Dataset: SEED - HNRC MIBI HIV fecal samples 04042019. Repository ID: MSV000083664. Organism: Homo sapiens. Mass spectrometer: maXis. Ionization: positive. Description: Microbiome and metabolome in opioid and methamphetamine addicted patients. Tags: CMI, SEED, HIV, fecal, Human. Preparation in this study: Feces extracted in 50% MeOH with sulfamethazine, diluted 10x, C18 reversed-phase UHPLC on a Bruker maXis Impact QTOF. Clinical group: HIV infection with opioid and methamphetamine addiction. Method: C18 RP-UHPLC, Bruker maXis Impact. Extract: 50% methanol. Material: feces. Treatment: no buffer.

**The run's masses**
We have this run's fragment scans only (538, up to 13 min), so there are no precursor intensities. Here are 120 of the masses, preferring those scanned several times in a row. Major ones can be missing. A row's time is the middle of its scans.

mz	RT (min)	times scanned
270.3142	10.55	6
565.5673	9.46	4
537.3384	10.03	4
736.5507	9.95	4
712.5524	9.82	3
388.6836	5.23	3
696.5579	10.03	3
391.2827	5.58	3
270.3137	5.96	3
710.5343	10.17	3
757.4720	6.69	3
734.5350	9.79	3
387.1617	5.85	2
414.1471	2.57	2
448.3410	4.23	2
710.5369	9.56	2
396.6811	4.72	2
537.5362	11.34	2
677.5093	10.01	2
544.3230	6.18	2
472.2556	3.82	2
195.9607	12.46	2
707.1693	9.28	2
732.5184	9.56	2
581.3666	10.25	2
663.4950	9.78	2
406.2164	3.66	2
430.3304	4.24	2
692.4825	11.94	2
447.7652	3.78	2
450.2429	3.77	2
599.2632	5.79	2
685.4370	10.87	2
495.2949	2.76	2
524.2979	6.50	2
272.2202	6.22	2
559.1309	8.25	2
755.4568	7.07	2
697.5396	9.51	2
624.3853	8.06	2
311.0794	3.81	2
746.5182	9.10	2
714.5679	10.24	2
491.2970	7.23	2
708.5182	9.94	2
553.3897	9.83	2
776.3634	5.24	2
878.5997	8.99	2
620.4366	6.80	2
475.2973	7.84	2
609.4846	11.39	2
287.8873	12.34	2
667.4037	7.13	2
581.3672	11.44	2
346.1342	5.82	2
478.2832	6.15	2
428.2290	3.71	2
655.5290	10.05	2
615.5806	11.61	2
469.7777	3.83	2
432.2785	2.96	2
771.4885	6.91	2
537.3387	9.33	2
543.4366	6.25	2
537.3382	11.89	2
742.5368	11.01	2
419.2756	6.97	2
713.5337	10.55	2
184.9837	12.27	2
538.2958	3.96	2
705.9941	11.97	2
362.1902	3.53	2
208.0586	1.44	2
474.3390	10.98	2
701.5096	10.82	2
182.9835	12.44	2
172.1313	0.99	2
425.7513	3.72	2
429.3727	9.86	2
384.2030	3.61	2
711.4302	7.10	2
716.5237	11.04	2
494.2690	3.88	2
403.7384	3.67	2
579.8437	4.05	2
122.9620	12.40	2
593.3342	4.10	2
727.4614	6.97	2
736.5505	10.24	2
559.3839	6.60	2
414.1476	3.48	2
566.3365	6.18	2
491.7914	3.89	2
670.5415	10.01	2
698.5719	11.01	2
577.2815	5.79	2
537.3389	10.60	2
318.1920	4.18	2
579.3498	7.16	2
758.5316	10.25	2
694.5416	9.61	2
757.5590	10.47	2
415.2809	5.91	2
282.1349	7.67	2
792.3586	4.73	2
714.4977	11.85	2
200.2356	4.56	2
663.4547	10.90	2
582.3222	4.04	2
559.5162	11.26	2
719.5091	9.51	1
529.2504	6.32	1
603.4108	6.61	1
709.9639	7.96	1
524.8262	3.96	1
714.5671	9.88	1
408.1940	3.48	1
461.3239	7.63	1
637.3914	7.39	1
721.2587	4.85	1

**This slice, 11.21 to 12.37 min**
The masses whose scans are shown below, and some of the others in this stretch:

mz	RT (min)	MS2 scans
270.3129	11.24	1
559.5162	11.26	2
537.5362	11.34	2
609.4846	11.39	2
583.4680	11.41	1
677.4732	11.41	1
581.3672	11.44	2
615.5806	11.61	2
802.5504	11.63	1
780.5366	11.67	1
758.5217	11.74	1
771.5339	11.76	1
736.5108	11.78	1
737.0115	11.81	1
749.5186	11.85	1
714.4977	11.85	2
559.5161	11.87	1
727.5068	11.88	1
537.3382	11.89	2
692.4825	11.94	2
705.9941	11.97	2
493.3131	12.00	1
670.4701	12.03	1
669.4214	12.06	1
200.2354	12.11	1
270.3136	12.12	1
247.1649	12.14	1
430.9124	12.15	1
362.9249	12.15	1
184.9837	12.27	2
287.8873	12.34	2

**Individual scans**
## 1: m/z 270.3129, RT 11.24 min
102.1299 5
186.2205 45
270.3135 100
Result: Composition C18H40N+; not identified further. Class: Organonitrogen compounds.
Peak assignments: 270.3135 C18H40N+ precursor; 186.2205 C12H28N+ (C6H12 lost)

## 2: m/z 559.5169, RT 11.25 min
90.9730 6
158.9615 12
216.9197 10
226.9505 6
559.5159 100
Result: Composition C34H68N2NaO2+; not identified further. Another ion of the same compound would help confirm this.

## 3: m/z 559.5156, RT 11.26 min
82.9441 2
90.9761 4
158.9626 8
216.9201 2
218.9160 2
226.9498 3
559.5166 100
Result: Composition C34H68N2NaO2+; not identified further. Another ion of the same compound would help confirm this.

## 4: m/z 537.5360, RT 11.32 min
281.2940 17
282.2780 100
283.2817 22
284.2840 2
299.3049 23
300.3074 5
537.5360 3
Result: Tentatively N-[2-(hexadecanoylamino)ethyl]hexadecanamide, CCCCCCCCCCCCCCCC(=O)NCCNC(=O)CCCCCCCCCCCCCCC or a related isomer (C34H68N2O2, [M+H]+). Class: Fatty Acyls.
Peak assignments: 537.5360 C34H69N2O2+ precursor; 299.3049 C18H39N2O+; 282.2780 C18H36NO+; 281.2940 C18H37N2+

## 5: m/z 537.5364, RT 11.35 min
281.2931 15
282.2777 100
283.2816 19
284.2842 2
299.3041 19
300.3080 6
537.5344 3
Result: Tentatively N-[2-(hexadecanoylamino)ethyl]hexadecanamide, CCCCCCCCCCCCCCCC(=O)NCCNC(=O)CCCCCCCCCCCCCCC or a related isomer (C34H68N2O2, [M+H]+). Class: Fatty Acyls.
Peak assignments: 537.5344 C34H69N2O2+ precursor; 299.3041 C18H39N2O+; 282.2777 C18H36NO+; 281.2931 C18H37N2+

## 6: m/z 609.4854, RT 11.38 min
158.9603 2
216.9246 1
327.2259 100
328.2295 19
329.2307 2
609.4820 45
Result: Candidate ion formulas, none certain: C33H70O7P+ 0.16.

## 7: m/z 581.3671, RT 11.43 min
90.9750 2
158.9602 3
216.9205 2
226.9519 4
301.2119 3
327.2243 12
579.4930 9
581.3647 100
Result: Composition C30H54NaO9+; not identified further. Another ion of the same compound would help confirm this.

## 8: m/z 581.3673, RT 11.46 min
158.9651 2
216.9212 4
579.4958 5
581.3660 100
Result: Composition C30H54NaO9+; not identified further. Another ion of the same compound would help confirm this.

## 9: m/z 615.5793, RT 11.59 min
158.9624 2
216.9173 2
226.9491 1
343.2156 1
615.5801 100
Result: Reads as inorganic or metal-containing ion. This scan alone may not settle the call.

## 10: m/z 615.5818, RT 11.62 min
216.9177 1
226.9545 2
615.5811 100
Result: Reads as inorganic or metal-containing ion. This scan alone may not settle the call.

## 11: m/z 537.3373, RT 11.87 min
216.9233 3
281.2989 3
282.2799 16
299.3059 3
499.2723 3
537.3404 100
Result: Ion formula probably C30H49O8+. This scan alone may not settle the call.

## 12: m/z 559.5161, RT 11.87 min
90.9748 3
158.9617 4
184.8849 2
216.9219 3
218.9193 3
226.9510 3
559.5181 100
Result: Reads as inorganic or metal-containing ion.

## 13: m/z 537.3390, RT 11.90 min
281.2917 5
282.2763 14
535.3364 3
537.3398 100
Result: Ion formula probably C30H49O8+. This scan alone may not settle the call.

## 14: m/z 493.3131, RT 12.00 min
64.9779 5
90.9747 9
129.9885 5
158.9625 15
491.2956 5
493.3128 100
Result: Composition C26H46NaO7+; not identified further. Another ion of the same compound would help confirm this.

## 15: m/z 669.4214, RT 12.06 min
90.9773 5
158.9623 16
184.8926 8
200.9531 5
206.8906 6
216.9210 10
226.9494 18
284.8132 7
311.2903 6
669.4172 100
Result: Composition C34H62NaO11+; not identified further. Another ion of the same compound would help confirm this.

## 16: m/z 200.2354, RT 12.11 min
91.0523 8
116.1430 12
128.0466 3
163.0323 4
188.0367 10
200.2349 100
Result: Ion formula probably C13H30N+.

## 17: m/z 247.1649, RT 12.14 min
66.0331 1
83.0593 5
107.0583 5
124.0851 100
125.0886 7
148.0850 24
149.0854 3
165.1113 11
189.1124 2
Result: Ion formula probably C12H19N6+.
Peak assignments: 165.1113 C8H13N4+ (C4H6N2 lost); 148.0850 C8H10N3+ (C4H9N3 lost); 124.0851 C6H10N3+; 107.0583 C6H7N2+; 83.0593 C4H7N2+

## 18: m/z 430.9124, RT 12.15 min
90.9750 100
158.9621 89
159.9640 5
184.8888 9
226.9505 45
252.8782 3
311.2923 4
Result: Reads as salt cluster ion.

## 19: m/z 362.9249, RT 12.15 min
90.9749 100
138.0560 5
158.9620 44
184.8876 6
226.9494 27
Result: Reads as salt cluster ion.

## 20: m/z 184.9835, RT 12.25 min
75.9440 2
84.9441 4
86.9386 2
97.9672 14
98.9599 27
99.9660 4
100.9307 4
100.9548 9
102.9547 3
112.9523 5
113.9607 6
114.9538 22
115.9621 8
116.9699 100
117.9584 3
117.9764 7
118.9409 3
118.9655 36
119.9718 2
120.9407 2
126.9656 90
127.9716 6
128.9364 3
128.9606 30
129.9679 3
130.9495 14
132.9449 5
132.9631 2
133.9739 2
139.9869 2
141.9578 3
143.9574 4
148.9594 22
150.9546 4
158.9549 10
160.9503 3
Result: Reads as inorganic or metal-containing ion.

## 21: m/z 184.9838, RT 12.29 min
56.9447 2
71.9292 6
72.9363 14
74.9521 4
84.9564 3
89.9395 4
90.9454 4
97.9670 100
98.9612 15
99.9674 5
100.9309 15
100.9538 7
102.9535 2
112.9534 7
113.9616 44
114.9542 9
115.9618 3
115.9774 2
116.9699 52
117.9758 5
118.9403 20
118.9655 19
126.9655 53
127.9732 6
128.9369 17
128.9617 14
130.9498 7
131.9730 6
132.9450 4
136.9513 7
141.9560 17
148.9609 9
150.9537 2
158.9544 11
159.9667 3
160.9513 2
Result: Reads as inorganic or metal-containing ion.

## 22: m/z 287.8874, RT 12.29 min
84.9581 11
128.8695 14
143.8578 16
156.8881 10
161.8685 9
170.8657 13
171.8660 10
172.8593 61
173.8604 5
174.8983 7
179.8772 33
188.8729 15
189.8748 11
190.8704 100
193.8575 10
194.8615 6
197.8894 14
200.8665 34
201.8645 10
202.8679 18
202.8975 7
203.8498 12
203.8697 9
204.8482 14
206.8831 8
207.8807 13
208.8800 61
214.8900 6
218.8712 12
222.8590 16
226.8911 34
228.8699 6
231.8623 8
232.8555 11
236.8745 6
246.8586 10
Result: Reads as inorganic or metal-containing ion.

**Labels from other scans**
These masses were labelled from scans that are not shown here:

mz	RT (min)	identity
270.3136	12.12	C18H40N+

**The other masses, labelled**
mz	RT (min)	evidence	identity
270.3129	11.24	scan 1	C18H40N+
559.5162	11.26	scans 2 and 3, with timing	probably [M+Na]+ of the molecule that gives 537.5362 (tentatively N-[2-(hexadecanoylamino)ethyl]hexadecanamide or an isomer), usually a lab contaminant
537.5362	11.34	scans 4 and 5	tentatively N-[2-(hexadecanoylamino)ethyl]hexadecanamide or an isomer, C34H68N2O2 [M+H]+, usually a lab contaminant
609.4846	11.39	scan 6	unassigned
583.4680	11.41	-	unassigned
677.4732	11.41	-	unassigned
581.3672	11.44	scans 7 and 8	probably C30H54NaO9+
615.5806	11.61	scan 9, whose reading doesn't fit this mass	unassigned
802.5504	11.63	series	likely a PEG-type polymer or detergent, one of a series 44.026 Da apart in neutral mass
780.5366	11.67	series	likely a PEG-type polymer or detergent, one of a series 44.026 Da apart in neutral mass
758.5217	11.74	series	likely a PEG-type polymer or detergent, one of a series 44.026 Da apart in neutral mass
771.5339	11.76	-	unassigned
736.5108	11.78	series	likely a PEG-type polymer or detergent, one of a series 44.026 Da apart in neutral mass
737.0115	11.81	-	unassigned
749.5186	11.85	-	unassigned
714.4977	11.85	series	likely a PEG-type polymer or detergent, one of a series 44.026 Da apart in neutral mass
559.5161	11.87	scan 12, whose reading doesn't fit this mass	unassigned
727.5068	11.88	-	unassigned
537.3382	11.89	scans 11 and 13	tentatively C30H49O8+
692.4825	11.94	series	likely a PEG-type polymer or detergent, one of a series 44.026 Da apart in neutral mass
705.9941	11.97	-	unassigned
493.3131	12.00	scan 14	probably C26H46NaO7+
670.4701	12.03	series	likely a PEG-type polymer or detergent, one of a series 44.026 Da apart in neutral mass
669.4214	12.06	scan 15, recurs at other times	probably C34H62NaO11+ (perhaps background, or a peak's tail)
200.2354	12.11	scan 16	tentatively C13H30N+
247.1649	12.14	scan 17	tentatively C12H19N6+
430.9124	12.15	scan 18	probably a salt cluster ion
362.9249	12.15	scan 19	probably a salt cluster ion
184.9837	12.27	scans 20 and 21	probably an inorganic or metal-containing ion
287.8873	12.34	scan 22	probably an inorganic or metal-containing ion

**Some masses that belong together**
- At 11.34 min, 2 masses probably come from one molecule, tentatively N-[2-(hexadecanoylamino)ethyl]hexadecanamide or an isomer (C34H68N2O2), usually a lab contaminant: 537.5362 [M+H]+ and 559.5162 [M+Na]+.